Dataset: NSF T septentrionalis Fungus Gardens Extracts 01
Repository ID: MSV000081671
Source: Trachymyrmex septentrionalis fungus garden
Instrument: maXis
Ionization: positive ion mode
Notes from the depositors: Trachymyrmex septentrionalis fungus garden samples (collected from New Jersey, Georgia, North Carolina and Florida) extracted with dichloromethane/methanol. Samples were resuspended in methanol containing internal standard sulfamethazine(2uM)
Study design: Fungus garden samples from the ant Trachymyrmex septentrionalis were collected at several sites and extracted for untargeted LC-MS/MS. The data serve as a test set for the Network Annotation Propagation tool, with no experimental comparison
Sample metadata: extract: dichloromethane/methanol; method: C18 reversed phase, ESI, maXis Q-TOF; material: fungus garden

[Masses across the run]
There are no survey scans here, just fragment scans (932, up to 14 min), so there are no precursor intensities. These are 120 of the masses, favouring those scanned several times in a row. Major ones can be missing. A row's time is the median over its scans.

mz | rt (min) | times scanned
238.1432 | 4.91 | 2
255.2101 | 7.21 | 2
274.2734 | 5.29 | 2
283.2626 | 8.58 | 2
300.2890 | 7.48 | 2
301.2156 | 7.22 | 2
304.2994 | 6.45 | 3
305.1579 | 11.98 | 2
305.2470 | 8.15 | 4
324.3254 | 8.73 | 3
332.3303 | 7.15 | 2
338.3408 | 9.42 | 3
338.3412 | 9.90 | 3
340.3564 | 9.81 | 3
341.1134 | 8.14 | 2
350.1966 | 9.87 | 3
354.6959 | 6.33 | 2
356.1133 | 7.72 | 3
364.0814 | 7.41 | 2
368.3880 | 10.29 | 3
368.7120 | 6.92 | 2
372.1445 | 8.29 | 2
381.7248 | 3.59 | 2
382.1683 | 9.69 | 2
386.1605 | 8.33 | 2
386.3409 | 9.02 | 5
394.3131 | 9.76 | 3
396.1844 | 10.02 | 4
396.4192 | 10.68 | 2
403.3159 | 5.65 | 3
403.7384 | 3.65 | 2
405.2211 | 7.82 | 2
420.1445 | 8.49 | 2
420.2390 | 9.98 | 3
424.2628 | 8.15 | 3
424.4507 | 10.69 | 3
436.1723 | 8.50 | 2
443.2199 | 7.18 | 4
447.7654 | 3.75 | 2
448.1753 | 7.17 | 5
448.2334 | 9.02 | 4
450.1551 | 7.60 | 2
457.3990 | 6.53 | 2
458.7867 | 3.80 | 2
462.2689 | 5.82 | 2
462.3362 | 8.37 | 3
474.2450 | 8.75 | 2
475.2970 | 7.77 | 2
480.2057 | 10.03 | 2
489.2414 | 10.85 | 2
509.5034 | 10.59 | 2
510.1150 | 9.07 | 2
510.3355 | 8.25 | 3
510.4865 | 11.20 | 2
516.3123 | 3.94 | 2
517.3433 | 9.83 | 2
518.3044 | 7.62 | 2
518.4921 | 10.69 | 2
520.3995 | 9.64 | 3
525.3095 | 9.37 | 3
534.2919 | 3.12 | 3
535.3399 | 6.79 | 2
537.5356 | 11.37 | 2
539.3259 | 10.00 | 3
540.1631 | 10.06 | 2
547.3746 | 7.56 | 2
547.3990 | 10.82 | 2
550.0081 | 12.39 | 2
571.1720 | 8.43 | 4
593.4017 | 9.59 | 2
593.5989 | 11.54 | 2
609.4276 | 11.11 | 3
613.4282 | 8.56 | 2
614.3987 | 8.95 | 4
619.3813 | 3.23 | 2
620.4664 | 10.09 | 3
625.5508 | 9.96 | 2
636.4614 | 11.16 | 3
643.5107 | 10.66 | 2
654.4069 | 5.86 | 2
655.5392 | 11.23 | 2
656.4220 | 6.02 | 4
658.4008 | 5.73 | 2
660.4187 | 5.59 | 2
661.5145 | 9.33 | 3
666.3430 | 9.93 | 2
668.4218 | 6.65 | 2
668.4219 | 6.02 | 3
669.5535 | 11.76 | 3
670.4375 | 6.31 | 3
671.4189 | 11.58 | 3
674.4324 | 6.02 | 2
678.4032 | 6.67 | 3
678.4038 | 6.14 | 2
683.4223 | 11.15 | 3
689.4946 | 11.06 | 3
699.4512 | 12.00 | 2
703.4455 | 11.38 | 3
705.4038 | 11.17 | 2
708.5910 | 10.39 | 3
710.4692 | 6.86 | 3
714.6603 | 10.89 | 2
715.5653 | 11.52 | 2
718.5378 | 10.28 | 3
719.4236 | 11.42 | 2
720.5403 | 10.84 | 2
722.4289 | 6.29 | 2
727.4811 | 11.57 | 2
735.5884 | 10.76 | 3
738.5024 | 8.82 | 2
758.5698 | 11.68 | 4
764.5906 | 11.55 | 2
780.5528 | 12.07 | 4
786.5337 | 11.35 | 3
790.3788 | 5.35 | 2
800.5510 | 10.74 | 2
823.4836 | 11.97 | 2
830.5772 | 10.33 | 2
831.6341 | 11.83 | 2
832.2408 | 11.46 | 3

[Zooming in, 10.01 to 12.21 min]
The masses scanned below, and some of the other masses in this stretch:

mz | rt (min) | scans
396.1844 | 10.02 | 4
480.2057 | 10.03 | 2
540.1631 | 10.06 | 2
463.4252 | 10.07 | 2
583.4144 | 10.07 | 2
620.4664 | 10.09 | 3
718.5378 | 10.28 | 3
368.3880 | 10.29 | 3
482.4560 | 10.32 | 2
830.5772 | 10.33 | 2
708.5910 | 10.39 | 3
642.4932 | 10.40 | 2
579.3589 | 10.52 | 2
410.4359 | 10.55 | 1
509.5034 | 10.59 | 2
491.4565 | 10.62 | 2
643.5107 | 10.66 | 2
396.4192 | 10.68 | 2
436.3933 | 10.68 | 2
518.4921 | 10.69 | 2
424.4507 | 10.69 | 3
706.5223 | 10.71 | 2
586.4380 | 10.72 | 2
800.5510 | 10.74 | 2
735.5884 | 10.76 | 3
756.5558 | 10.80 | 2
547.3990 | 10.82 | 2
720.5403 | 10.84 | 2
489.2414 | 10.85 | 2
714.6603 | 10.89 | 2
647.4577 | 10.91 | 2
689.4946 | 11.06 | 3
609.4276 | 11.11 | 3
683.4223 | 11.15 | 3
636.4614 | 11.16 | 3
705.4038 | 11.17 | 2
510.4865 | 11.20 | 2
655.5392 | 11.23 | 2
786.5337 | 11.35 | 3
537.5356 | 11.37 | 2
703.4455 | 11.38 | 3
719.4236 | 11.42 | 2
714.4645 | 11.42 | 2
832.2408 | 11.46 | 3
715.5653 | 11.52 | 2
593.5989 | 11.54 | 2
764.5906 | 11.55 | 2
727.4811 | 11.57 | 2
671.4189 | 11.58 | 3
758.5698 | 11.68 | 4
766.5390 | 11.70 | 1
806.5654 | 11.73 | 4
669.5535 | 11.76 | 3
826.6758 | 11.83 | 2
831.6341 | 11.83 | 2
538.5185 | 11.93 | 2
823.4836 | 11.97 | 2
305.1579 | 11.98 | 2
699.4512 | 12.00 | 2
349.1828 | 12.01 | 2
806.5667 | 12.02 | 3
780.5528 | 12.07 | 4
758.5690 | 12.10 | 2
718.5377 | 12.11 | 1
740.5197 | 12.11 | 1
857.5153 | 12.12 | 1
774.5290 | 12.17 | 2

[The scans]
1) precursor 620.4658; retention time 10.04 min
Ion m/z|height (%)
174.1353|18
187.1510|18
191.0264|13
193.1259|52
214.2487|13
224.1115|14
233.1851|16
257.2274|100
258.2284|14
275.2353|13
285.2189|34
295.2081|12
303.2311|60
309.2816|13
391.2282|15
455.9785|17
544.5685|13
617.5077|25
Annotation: Tentative composition C40H62NO4+. A better scan would help confirm this.

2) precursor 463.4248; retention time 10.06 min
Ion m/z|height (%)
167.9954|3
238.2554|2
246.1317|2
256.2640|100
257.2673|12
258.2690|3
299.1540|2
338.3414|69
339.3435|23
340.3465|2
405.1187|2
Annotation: Formula candidates: C29H55N2O2+, score 0.30.

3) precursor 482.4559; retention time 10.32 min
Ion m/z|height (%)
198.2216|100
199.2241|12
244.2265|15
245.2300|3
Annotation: Composition C30H60NO3+; not identified further. Confidence 0.94.
Annotated peaks:
  244.2265 = C14H30NO2+
  198.2216 = C13H28N+

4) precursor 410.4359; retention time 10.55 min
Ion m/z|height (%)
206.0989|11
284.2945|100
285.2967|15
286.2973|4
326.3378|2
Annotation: Likely formula C27H55NO ([M+H]+, ion C27H56NO+). Confidence 0.96. Likely class: Fatty Acyls.
Annotated peaks:
  284.2945 = C18H38NO+
Structure candidates for C27H55NO [M+H]+, most likely first:
  N-nonyloctadecanamide, CCCCCCCCCCCCCCCCCC(=O)NCCCCCCCCC: 13%
  N-(7-methyloctyl)octadecanamide, CCCCCCCCCCCCCCCCCC(=O)NCCCCCCC(C)C: 4%
  not listed: 83%

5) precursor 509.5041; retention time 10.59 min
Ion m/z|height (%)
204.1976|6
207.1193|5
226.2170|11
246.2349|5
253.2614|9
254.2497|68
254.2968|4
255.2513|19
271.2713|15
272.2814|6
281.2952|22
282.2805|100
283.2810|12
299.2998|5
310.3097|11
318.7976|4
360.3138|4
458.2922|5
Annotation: Composition C32H65N2O2+; not identified further. A better scan would help confirm this.

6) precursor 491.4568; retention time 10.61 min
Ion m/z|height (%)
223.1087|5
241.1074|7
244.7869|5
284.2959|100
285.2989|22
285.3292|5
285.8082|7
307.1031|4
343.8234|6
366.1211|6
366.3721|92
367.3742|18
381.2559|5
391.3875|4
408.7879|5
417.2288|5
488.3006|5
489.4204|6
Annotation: Formula candidates: C31H59N2O2+, score 0.46.

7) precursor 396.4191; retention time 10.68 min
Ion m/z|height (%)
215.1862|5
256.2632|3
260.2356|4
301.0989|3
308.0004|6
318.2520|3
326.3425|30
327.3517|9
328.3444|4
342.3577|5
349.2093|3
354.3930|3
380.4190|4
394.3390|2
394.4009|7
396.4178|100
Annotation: Likely formula C26H53NO ([M+H]+, ion C26H54NO+).

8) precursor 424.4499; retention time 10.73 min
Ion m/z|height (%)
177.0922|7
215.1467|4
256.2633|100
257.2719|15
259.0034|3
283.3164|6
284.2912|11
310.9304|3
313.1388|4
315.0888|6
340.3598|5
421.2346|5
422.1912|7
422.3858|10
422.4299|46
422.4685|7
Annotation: Likely formula C28H57NO ([M+H]+, ion C28H58NO+). Confidence 0.84.
Annotated peaks:
  256.2633 = C16H34NO+
Structure candidates for C28H57NO [M+H]+, most likely first:
  N-dodecylhexadecanamide, CCCCCCCCCCCCCCCC(=O)NCCCCCCCCCCCC: 20%
  not listed: 80%

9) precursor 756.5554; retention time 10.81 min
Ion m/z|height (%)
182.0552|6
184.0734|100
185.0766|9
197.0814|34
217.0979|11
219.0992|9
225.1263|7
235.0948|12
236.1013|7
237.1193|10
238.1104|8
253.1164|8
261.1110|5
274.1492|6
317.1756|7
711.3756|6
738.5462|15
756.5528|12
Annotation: phosphatidylcholine; PC 34:3; C42H78NO8P; [M+H]+.
Annotated peaks:
  756.5528 = precursor
  317.1756 = C19H25O4+
  261.1110 = C15H17O4+
  225.1263 = C16H17O+
  217.0979 = C10H18O3P+
  197.0814 = C10H13O4+
  184.0734 = C5H15NO4P+

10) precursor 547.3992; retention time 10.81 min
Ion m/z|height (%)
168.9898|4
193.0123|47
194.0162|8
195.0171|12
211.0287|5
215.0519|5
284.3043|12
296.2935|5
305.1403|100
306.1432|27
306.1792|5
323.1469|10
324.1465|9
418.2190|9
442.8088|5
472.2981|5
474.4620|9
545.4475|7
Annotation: Likely formula C33H54O6 ([M+H]+, ion C33H55O6+).

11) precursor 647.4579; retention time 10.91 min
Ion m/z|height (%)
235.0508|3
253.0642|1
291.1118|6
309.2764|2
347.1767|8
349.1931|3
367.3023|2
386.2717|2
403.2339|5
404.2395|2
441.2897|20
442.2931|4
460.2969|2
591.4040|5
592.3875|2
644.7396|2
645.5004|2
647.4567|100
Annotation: [M+H]+ of C42H63O3P; a weak lead is Irgafos 168, CC(C)(C)c1ccc(OP(Oc2ccc(C(C)(C)C)cc2C(C)(C)C)Oc2ccc(C(C)(C)C)cc2C(C)(C)C)c(C(C)(C)C)c1 or something close to it. Confidence 0.53. Likely class: Benzene and substituted derivatives. A better scan would help confirm this.
Annotated peaks:
  647.4567 = precursor
  347.1767 = C20H28O3P+
  235.0508 = C12H12O3P+
Structure candidates for C42H63O3P [M+H]+, most likely first:
  Irgafos 168, CC(C)(C)c1ccc(OP(Oc2ccc(C(C)(C)C)cc2C(C)(C)C)Oc2ccc(C(C)(C)C)cc2C(C)(C)C)c(C(C)(C)C)c1: 35%
  tris(2,6-ditert-butylphenyl) phosphite, CC(C)(C)c1cccc(C(C)(C)C)c1OP(Oc1c(C(C)(C)C)cccc1C(C)(C)C)Oc1c(C(C)(C)C)cccc1C(C)(C)C: 3%
  not listed: 62%

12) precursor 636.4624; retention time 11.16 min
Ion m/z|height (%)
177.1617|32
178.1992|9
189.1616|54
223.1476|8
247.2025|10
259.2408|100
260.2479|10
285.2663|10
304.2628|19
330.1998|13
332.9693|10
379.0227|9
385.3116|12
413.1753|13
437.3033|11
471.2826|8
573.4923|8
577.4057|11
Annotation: Tentative composition C40H62NO5+.

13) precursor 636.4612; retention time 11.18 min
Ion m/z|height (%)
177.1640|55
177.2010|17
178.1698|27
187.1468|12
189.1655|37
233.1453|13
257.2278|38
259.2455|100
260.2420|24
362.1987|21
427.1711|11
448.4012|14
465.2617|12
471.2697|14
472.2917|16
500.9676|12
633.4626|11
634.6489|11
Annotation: Tentative composition C40H62NO5+. Much of the strong signal is not assigned to this ion.

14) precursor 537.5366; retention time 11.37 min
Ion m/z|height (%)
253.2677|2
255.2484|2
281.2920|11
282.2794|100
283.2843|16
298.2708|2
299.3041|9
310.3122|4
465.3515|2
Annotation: [M+H]+ of C34H68N2O2; a weak lead is N-[2-(hexadecanoylamino)ethyl]hexadecanamide, CCCCCCCCCCCCCCCC(=O)NCCNC(=O)CCCCCCCCCCCCCCC or something close to it. A better scan would help confirm this. Confidence 0.56.
Annotated peaks:
  299.3041 = C18H39N2O+
  282.2794 = C18H36NO+

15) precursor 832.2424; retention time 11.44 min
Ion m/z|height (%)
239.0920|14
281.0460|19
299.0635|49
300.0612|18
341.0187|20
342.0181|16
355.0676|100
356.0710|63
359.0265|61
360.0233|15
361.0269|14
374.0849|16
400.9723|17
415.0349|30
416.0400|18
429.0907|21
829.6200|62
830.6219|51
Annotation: Reads as siloxane background ion. A better scan would help confirm this. Confidence 0.93.

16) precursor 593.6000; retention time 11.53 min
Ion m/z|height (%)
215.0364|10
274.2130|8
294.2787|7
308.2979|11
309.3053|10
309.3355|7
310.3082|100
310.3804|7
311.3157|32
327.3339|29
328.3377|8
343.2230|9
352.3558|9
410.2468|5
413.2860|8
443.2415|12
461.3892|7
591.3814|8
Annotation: Tentative composition C38H77N2O2+. A better scan would help confirm this.

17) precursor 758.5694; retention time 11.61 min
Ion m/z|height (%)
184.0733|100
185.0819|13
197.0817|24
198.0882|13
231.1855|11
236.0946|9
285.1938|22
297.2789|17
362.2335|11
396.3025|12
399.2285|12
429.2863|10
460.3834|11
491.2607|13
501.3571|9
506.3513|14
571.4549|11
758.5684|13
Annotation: Level 3: PC 34:2 | C42H80NO8P | [M+H]+.
Annotated peaks:
  758.5684 = precursor
  399.2285 = C21H36O5P+
  362.2335 = C21H32NO4+
  297.2789 = C19H37O2+
  198.0882 = C6H17NO4P+
  184.0733 = C5H15NO4P+

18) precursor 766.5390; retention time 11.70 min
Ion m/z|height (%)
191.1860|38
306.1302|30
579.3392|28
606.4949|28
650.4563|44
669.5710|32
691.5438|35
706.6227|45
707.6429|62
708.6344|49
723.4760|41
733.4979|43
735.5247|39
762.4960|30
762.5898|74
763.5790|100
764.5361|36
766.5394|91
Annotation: No annotation.

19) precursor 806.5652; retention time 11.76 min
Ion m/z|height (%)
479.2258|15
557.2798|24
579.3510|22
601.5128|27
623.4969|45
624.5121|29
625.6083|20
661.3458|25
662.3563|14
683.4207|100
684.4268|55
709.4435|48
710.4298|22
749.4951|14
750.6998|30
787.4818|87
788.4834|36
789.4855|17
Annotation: Tentative composition C44H82NNaO8P+. Much of the strong signal is not assigned to this ion.

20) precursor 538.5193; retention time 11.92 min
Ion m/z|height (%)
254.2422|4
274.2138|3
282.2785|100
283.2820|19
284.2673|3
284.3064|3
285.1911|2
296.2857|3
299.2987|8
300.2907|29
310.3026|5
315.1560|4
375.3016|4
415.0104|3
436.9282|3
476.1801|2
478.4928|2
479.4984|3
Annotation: Formula candidates: C34H68NO3+, score 0.51. Top candidate: [M+H]+ of C34H67NO3. Under C34H68NO3+: peaks explained: 300.2907 C18H38NO2+, 282.2785 C18H36NO+.

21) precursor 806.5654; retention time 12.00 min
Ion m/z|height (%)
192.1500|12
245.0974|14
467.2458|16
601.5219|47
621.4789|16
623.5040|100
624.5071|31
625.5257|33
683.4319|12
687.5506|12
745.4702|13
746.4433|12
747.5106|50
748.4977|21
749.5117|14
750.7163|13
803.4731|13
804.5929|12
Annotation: Tentatively the lipid PC O-36:4;O (C44H82NO8P, [M+Na]+).

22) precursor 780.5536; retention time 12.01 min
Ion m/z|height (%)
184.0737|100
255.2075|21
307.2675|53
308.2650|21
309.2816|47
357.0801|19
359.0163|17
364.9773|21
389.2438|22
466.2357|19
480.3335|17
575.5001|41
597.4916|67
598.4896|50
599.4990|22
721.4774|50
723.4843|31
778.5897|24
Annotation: Probably PC 36:5, C44H78NO8P, as [M+H]+.

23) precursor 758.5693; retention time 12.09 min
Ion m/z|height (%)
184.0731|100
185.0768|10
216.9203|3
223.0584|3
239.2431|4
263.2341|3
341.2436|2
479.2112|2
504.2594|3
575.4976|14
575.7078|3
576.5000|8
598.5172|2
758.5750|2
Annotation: Fragments are those of a phosphatidylcholine. Mass fits PC 34:2, C42H80NO8P, as [M+H]+.
Annotated peaks:
  758.5750 = precursor
  576.5000 = C36H66NO4+
  184.0731 = C5H15NO4P+

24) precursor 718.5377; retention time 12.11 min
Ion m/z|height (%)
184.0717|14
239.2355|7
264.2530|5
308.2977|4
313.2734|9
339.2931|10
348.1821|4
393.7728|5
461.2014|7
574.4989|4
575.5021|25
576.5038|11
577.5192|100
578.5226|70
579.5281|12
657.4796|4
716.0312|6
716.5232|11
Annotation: Composition C39H77NO8P+; not identified further. Confidence 1.00. Likely class: Glycerophospholipids.
Annotated peaks:
  577.5192 = C37H69O4+
  575.5021 = C37H67O4+
  339.2931 = C24H37N+•
  313.2734 = C19H37O3+

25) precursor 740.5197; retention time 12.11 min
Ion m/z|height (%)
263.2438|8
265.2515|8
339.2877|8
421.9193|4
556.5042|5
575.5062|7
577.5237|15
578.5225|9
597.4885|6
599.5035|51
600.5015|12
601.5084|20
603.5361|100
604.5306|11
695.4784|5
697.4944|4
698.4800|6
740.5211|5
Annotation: Lipid PE 34:1 (C39H76NO8P, [M+Na]+); chains and positions are not fixed. This ion alone may not settle the call. Confidence 0.92.
Annotated peaks:
  740.5211 = precursor
  604.5306 = C38H70NO4+
  556.5042 = C35H67NNaO2+
  265.2515 = C18H33O+

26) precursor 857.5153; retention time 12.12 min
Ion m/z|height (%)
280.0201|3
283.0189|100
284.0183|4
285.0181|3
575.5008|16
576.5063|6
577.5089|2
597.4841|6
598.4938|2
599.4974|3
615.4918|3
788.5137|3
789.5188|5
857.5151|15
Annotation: Likely formula C43H79O13P ([M+Na]+, ion C43H79NaO13P+). Confidence 0.97. Likely class: Glycerophospholipids.
Annotated peaks:
  283.0189 = C6H13NaO9P+

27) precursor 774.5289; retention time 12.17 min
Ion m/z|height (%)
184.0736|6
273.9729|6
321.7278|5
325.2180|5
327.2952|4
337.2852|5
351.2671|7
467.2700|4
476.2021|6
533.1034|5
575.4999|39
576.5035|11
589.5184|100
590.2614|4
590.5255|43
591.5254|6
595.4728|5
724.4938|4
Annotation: phosphatidylserine; PS 35:2; C41H76NO10P; [M+H]+. Only the total of carbons and double bonds is known.
Annotated peaks:
  724.4938 = C40H71NO8P+
  595.4728 = C39H63O4+
  590.5255 = C34H73NO4P+
  589.5184 = C38H69O4+
  476.2021 = C21H35NO9P+
  337.2852 = C18H42O3P+

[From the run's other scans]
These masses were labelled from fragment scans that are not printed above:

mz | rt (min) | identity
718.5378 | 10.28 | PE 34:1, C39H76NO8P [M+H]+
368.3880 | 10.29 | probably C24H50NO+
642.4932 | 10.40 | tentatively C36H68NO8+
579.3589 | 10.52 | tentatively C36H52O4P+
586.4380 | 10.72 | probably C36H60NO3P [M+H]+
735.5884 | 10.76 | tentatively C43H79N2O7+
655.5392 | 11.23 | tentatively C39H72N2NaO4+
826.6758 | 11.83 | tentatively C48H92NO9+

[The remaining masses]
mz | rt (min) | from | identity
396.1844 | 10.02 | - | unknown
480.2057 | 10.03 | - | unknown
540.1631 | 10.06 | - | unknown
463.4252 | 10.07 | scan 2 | unknown
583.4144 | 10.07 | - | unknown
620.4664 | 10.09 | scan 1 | tentatively C40H62NO4+
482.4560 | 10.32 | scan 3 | C30H60NO3+
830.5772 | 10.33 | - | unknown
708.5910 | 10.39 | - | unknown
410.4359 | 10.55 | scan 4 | probably C27H55NO [M+H]+
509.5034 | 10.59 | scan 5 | probably C32H65N2O2+
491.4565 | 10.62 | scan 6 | unknown
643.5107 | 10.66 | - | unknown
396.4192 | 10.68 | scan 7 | probably C26H53NO [M+H]+
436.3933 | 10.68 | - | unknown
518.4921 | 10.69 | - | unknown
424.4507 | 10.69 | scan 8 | probably C28H57NO [M+H]+
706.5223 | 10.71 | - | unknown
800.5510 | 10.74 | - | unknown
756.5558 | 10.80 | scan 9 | PC 34:3, C42H78NO8P [M+H]+
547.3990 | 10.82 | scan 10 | probably C33H54O6 [M+H]+
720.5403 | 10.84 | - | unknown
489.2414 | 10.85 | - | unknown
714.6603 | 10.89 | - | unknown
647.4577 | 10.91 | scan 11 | tentatively Irgafos 168 or an isomer, C42H63O3P [M+H]+, usually a lab contaminant
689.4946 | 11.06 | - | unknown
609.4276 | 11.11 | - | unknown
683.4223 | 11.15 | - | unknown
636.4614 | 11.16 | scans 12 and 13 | tentatively C40H62NO5+
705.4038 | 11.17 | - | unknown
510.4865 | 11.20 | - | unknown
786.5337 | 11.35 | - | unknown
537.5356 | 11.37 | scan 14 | tentatively N-[2-(hexadecanoylamino)ethyl]hexadecanamide or an isomer, C34H68N2O2 [M+H]+, usually a lab contaminant
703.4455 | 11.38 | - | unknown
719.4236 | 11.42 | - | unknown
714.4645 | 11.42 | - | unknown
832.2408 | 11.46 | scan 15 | probably a siloxane background ion
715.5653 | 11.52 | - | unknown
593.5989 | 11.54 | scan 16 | tentatively C38H77N2O2+
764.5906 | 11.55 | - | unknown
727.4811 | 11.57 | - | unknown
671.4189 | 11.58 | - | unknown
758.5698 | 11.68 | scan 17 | PC 34:2, C42H80NO8P [M+H]+
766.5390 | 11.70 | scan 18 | unknown
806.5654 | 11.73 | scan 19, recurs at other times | tentatively C44H82NNaO8P+ (the spectrum may be mixed) (perhaps background, or a peak's tail)
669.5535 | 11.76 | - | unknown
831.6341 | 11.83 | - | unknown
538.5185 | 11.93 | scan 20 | unknown
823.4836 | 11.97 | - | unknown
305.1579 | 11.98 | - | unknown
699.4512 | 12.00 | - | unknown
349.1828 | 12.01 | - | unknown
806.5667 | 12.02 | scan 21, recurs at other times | tentatively PC O-36:4;O, C44H82NO8P [M+Na]+ (perhaps background, or a peak's tail)
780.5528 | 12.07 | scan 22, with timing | likely PC 36:5, C44H78NO8P [M+H]+, though it may just be [M+Na]+ of the molecule that gives 758.5690 (PC 34:2)
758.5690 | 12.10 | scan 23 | PC 34:2, C42H80NO8P [M+H]+
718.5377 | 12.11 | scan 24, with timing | probably [M+H]+ of the molecule that gives 740.5197 (likely PE 34:1)
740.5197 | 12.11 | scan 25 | likely PE 34:1, C39H76NO8P [M+Na]+
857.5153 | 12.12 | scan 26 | probably C43H79O13P [M+Na]+
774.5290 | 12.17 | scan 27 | PS 35:2, C41H76NO10P [M+H]+

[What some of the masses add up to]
- At 12.11 min, 2 masses probably come from one molecule, likely PE 34:1 (C39H76NO8P): 740.5197 [M+Na]+ and 718.5377 [M+H]+.